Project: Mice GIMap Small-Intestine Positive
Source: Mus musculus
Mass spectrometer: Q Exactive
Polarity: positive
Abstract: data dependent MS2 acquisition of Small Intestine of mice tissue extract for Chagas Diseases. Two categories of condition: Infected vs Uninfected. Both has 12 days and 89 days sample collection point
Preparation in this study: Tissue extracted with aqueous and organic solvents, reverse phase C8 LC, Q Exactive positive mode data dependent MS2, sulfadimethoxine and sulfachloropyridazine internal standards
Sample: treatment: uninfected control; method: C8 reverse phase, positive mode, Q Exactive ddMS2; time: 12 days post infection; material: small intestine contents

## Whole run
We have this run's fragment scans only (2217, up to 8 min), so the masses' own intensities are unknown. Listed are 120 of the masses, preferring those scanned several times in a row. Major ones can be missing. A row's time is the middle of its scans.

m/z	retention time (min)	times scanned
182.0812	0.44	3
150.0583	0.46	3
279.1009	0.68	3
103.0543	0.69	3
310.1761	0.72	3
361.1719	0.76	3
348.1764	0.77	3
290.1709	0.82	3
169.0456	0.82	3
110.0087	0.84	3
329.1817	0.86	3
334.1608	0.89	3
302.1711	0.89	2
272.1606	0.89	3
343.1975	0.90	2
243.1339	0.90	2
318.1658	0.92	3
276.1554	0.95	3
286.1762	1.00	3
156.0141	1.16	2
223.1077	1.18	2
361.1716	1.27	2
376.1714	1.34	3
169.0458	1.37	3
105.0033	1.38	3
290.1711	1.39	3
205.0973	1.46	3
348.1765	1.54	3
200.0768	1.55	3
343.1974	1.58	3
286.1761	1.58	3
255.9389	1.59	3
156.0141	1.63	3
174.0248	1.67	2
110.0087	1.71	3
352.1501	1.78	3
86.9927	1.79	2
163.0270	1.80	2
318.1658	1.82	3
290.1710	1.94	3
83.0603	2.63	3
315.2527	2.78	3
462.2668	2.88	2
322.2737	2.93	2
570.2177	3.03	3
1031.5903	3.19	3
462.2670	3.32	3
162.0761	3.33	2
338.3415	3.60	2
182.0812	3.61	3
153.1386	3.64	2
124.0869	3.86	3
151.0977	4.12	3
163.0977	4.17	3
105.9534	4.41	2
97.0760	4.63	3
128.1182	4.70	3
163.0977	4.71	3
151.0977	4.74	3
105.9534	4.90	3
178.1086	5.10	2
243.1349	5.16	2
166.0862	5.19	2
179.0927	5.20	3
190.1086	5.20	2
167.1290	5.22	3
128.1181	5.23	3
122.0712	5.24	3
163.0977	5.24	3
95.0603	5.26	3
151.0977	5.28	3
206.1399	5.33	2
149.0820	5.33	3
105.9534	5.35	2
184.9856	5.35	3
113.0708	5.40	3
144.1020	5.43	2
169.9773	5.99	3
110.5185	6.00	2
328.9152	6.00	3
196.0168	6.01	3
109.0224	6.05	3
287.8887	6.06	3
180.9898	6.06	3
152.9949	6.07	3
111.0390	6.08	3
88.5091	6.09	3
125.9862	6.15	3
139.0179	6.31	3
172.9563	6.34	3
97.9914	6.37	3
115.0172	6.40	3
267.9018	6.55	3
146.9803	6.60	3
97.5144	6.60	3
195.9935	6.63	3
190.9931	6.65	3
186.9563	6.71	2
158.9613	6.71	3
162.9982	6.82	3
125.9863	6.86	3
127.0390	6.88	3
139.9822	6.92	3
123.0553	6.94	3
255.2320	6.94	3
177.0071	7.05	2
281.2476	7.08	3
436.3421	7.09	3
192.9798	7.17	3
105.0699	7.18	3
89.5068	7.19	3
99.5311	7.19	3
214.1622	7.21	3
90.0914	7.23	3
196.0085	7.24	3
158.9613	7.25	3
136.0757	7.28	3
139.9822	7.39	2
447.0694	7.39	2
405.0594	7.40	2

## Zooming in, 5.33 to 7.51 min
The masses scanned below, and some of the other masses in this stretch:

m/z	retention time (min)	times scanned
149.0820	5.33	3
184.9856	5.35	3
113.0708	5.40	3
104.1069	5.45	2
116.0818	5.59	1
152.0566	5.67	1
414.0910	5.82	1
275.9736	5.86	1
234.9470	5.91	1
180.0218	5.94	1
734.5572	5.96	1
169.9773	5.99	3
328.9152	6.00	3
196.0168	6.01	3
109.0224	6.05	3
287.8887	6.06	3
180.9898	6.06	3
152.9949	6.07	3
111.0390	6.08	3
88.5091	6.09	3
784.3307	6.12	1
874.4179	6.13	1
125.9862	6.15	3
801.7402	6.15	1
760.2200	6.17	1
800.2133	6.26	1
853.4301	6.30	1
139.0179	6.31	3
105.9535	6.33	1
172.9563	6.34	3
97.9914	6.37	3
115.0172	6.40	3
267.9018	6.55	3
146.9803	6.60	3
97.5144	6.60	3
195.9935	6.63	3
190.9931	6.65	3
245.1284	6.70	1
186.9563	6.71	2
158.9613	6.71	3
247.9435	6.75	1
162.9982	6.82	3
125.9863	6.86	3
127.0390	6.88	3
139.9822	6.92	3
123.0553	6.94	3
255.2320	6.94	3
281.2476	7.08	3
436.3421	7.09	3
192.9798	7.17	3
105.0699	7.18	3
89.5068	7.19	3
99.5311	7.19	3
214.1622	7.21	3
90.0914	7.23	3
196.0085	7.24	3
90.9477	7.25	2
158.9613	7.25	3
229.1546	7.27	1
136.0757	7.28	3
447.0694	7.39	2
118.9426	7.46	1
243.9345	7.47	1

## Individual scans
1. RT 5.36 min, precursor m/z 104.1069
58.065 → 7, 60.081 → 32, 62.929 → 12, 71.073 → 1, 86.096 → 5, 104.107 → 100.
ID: Best structure, with high confidence: Choline, C[N+](C)(C)CCO (C5H14NO, [M]+). Likely class: Organonitrogen compounds.
Assigned peaks: 104.107 precursor | 86.096 C5H12N+ (loss of H2O) | 60.081 C3H10N+ protonated trimethylamine | 58.065 C3H8N+ dimethyliminium
Candidates for C5H14NO [M]+, with the chance of each: 0.90 Choline, C[N+](C)(C)CCO | 0.10 none of these

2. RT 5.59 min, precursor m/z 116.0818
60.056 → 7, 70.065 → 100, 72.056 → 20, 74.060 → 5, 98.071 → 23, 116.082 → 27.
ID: The ion is C4H10N3O+.

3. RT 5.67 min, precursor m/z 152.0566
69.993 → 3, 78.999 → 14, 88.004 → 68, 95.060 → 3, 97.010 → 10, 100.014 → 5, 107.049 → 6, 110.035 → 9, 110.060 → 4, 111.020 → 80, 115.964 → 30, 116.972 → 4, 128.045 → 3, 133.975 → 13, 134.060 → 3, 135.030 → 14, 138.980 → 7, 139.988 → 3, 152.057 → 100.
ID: Ion formula probably C5H6N5O+. The call may need more than this one scan.

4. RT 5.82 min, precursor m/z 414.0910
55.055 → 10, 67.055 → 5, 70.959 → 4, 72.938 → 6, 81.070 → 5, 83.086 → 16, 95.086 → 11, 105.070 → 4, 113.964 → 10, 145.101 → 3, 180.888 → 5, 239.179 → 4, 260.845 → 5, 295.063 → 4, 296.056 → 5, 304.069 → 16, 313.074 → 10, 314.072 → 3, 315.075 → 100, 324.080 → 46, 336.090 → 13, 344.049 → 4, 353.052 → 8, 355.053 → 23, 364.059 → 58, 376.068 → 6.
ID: Probably not a sample metabolite as such: iron adduct ion, FeC16H26N2O5S+.

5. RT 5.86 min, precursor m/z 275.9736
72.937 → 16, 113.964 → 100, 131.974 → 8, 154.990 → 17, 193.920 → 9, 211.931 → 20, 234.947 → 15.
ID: Likely inorganic or metal-containing ion.

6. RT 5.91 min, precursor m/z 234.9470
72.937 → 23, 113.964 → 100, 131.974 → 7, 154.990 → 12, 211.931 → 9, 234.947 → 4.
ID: Likely inorganic or metal-containing ion.

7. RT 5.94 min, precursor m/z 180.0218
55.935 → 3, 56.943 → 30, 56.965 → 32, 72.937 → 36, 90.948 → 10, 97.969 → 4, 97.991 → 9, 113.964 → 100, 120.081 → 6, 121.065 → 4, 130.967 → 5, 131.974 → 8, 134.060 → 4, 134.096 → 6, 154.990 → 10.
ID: Likely inorganic or metal-containing ion.

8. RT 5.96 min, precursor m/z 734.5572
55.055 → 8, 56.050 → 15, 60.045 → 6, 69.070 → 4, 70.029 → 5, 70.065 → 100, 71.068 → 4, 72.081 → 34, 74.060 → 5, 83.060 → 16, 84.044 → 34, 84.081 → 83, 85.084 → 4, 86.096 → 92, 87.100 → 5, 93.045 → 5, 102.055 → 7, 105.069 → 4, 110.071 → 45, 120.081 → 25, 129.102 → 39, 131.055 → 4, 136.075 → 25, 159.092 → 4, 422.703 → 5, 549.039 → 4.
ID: By mass alone: 136.075 C8H10NO+, 129.102 C6H13N2O+, 120.081 C8H10N+, 110.071 C5H8N3+, 102.055 C4H8NO2+, 86.096 C5H12N+, 84.081 C5H10N+, 84.044 C4H6NO+, 83.060 C4H7N2+, 74.060 C3H8NO+, 72.081 C4H10N+, 70.065 C4H8N+, 70.029 C3H4NO+, 60.045 C2H6NO+, 56.050 C3H6N+, 55.055 C4H7+. Formula: undetermined. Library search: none.

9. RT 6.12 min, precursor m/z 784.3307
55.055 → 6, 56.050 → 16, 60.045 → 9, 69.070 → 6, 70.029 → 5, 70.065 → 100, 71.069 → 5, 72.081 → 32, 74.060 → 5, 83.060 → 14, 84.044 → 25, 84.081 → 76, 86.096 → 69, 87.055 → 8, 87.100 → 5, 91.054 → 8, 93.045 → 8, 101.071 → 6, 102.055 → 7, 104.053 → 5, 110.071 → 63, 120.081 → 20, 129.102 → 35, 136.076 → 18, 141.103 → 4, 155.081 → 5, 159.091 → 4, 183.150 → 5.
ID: By mass alone: 136.076 C8H10NO+, 129.102 C6H13N2O+, 120.081 C8H10N+, 110.071 C5H8N3+, 102.055 C4H8NO2+, 101.071 C4H9N2O+, 93.045 C5H5N2+, 91.054 C7H7+, 87.055 C3H7N2O+, 86.096 C5H12N+, 84.081 C5H10N+, 84.044 C4H6NO+, 83.060 C4H7N2+, 74.060 C3H8NO+, 72.081 C4H10N+, 70.065 C4H8N+, 70.029 C3H4NO+, 69.070 C5H9+, 60.045 C2H6NO+, 56.050 C3H6N+, 55.055 C4H7+. Formula: undetermined. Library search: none.

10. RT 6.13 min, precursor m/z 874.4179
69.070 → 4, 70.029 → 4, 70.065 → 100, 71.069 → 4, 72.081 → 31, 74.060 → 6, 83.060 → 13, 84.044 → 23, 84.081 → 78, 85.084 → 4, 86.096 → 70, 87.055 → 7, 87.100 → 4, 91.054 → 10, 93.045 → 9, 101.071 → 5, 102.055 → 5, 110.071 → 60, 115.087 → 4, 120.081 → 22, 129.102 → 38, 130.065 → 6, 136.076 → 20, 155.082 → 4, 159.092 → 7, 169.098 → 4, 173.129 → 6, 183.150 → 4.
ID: By mass alone: 173.129 C8H17N2O2+, 159.092 C10H11N2+, 136.076 C8H10NO+, 130.065 C9H8N+, 129.102 C6H13N2O+, 120.081 C8H10N+, 110.071 C5H8N3+, 102.055 C4H8NO2+, 101.071 C4H9N2O+, 93.045 C5H5N2+, 91.054 C7H7+, 87.055 C3H7N2O+, 86.096 C5H12N+, 84.081 C5H10N+, 84.044 C4H6NO+, 83.060 C4H7N2+, 74.060 C3H8NO+, 72.081 C4H10N+, 70.065 C4H8N+. Formula: undetermined. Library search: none.

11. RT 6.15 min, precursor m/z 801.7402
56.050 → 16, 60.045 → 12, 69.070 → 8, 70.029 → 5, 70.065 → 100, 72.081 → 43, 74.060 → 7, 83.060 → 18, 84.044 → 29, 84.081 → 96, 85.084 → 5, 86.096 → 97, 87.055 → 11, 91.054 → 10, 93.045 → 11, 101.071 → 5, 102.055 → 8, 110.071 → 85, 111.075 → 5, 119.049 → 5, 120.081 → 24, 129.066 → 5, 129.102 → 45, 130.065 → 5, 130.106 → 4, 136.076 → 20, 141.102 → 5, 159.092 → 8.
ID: By mass alone: 159.092 C10H11N2+, 141.102 C7H13N2O+, 136.076 C8H10NO+, 129.102 C6H13N2O+, 120.081 C8H10N+, 110.071 C5H8N3+, 102.055 C4H8NO2+, 93.045 C5H5N2+, 91.054 C7H7+, 87.055 C3H7N2O+, 86.096 C5H12N+, 84.081 C5H10N+, 84.044 C4H6NO+, 83.060 C4H7N2+, 74.060 C3H8NO+, 72.081 C4H10N+, 70.065 C4H8N+, 70.029 C3H4NO+, 69.070 C5H9+, 60.045 C2H6NO+, 56.050 C3H6N+. Formula: undetermined. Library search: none.

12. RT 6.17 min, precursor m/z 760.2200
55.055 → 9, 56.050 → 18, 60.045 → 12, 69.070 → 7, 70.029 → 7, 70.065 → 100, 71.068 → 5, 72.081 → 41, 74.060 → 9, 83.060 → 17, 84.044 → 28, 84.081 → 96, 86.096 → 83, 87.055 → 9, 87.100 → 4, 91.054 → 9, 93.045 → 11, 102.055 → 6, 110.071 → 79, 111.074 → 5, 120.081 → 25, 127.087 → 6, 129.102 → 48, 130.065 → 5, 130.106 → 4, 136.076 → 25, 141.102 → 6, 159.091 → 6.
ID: By mass alone: 159.091 C10H11N2+, 141.102 C7H13N2O+, 136.076 C8H10NO+, 130.065 C9H8N+, 129.102 C6H13N2O+, 127.087 C6H11N2O+, 120.081 C8H10N+, 110.071 C5H8N3+, 102.055 C4H8NO2+, 93.045 C5H5N2+, 91.054 C7H7+, 87.055 C3H7N2O+, 86.096 C5H12N+, 84.081 C5H10N+, 84.044 C4H6NO+, 83.060 C4H7N2+, 74.060 C3H8NO+, 72.081 C4H10N+, 70.065 C4H8N+, 70.029 C3H4NO+, 69.070 C5H9+, 60.045 C2H6NO+, 56.050 C3H6N+, 55.055 C4H7+. Formula: undetermined. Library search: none.

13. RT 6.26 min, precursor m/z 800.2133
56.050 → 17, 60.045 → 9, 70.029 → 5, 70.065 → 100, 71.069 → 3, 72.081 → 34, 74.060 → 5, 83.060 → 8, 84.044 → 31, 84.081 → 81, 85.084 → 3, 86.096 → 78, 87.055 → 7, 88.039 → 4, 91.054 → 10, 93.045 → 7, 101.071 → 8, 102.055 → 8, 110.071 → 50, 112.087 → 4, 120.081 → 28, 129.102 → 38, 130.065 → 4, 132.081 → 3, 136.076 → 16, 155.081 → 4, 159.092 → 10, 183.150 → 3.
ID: By mass alone: 159.092 C10H11N2+, 136.076 C8H10NO+, 129.102 C6H13N2O+, 120.081 C8H10N+, 110.071 C5H8N3+, 102.055 C4H8NO2+, 101.071 C4H9N2O+, 93.045 C5H5N2+, 91.054 C7H7+, 87.055 C3H7N2O+, 86.096 C5H12N+, 84.081 C5H10N+, 84.044 C4H6NO+, 83.060 C4H7N2+, 72.081 C4H10N+, 70.065 C4H8N+, 60.045 C2H6NO+, 56.050 C3H6N+. Formula: undetermined. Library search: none.

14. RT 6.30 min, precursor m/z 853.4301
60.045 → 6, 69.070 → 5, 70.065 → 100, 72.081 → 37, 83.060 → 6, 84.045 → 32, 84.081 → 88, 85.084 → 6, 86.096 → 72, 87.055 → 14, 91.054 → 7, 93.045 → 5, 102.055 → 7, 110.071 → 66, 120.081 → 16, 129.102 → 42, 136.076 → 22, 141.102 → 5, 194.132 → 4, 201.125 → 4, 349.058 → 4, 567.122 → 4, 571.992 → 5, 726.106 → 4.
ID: By mass alone: 136.076 C8H10NO+, 129.102 C6H13N2O+, 120.081 C8H10N+, 110.071 C5H8N3+, 102.055 C4H8NO2+, 91.054 C7H7+, 87.055 C3H7N2O+, 86.096 C5H12N+, 84.081 C5H10N+, 84.045 C4H6NO+, 83.060 C4H7N2+, 72.081 C4H10N+, 70.065 C4H8N+, 60.045 C2H6NO+. Formula: undetermined. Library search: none.

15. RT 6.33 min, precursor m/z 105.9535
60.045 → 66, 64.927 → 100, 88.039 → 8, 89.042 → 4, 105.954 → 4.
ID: Formula: undetermined. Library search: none.

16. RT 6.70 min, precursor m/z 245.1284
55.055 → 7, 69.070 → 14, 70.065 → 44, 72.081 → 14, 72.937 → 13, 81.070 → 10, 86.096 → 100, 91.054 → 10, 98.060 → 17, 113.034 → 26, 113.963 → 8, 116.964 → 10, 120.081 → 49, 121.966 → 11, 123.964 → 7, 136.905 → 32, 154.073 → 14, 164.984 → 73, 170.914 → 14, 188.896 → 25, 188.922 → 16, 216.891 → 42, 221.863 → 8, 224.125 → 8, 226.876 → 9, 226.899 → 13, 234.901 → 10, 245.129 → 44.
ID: The ion is C14H17N2O2+.
Assigned peaks: 245.129 precursor | 154.073 C7H10N2O2+• | 120.081 C8H10N+ | 113.034 C4H5N2O2+ | 98.060 C5H8NO+ | 91.054 C7H7+ | 86.096 C5H12N+ | 81.070 C6H9+ | 72.081 C4H10N+ | 70.065 C4H8N+ | 69.070 C5H9+ | 55.055 C4H7+

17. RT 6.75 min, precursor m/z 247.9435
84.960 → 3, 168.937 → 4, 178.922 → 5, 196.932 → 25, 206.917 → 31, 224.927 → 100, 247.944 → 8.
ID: Likely inorganic or metal-containing ion.

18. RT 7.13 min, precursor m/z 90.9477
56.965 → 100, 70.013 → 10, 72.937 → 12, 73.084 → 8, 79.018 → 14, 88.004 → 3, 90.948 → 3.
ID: Precursor loses H2O to 72.937. Formula: undetermined. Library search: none.

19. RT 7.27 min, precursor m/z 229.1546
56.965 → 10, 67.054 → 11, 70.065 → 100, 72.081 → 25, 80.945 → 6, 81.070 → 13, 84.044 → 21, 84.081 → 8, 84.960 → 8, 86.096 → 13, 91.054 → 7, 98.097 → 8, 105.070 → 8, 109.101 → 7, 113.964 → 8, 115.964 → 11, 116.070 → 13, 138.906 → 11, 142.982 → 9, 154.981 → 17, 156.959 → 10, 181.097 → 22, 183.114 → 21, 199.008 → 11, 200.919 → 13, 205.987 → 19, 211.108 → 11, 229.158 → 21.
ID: C11H21N2O3+; most likely C11H20N2O3 as [M+H]+. No structure assigned.
Assigned peaks: 183.114 C9H15N2O2+ (loss of C2H6O) | 181.097 C9H13N2O2+ | 116.070 C5H10NO2+ | 109.101 C8H13+ | 105.070 C8H9+ | 98.097 C6H12N+ | 91.054 C7H7+ | 86.096 C5H12N+ | 84.081 C5H10N+ | 84.044 C4H6NO+ | 81.070 C6H9+ | 72.081 C4H10N+ | 70.065 C4H8N+ | 67.054 C5H7+

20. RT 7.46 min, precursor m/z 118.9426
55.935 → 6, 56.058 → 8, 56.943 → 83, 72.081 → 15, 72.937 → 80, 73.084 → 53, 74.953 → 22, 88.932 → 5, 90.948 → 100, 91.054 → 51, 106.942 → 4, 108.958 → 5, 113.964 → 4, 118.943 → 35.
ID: Likely inorganic or metal-containing ion.

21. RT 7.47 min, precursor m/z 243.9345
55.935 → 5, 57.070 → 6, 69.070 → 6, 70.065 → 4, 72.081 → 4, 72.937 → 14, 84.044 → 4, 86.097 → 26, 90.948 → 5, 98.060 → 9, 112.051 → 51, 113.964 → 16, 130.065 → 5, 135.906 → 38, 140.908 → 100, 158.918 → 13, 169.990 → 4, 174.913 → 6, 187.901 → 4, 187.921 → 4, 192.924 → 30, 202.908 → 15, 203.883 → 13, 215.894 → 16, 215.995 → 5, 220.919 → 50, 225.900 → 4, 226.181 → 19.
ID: Likely inorganic or metal-containing ion.

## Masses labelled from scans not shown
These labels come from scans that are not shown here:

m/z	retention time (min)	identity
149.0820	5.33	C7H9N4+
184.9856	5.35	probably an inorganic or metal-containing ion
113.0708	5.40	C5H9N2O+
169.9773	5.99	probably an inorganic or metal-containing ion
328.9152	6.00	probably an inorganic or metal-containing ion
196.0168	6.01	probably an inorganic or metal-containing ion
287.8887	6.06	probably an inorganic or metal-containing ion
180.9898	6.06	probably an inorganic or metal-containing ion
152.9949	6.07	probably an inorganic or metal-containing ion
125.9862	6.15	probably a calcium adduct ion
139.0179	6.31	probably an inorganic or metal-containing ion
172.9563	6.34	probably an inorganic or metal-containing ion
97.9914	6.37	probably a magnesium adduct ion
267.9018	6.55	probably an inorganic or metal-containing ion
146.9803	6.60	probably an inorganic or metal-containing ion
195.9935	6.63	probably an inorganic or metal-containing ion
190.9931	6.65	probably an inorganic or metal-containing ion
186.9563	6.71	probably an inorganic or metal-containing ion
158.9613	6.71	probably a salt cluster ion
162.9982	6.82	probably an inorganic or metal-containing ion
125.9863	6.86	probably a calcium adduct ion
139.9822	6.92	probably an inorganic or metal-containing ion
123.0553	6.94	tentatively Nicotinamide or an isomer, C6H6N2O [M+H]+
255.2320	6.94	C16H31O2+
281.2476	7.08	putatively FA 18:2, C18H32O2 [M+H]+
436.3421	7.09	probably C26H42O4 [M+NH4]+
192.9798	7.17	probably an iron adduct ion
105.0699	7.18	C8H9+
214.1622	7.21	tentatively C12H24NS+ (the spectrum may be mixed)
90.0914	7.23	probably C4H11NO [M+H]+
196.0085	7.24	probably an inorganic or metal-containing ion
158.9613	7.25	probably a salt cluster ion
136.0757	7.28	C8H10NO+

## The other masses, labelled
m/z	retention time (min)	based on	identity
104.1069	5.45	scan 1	Choline, C5H14NO [M]+
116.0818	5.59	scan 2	probably C4H10N3O+
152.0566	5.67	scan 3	tentatively C5H6N5O+
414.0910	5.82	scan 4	probably an iron adduct ion
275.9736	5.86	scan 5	probably an inorganic or metal-containing ion
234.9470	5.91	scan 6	probably an inorganic or metal-containing ion
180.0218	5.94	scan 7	probably an inorganic or metal-containing ion
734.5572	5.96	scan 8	unknown
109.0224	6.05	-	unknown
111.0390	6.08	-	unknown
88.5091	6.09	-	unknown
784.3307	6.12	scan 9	unknown
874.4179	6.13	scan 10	unknown
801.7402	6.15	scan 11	unknown
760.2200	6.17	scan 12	unknown
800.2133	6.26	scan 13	unknown
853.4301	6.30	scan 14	unknown
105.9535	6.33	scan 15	unknown
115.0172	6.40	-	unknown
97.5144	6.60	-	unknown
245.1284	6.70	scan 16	C14H17N2O2+
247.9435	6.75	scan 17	probably an inorganic or metal-containing ion
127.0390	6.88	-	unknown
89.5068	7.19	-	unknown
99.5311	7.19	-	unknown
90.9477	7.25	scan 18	unknown
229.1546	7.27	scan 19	probably C11H20N2O3 [M+H]+
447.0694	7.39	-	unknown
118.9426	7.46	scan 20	probably an inorganic or metal-containing ion
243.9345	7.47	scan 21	probably an inorganic or metal-containing ion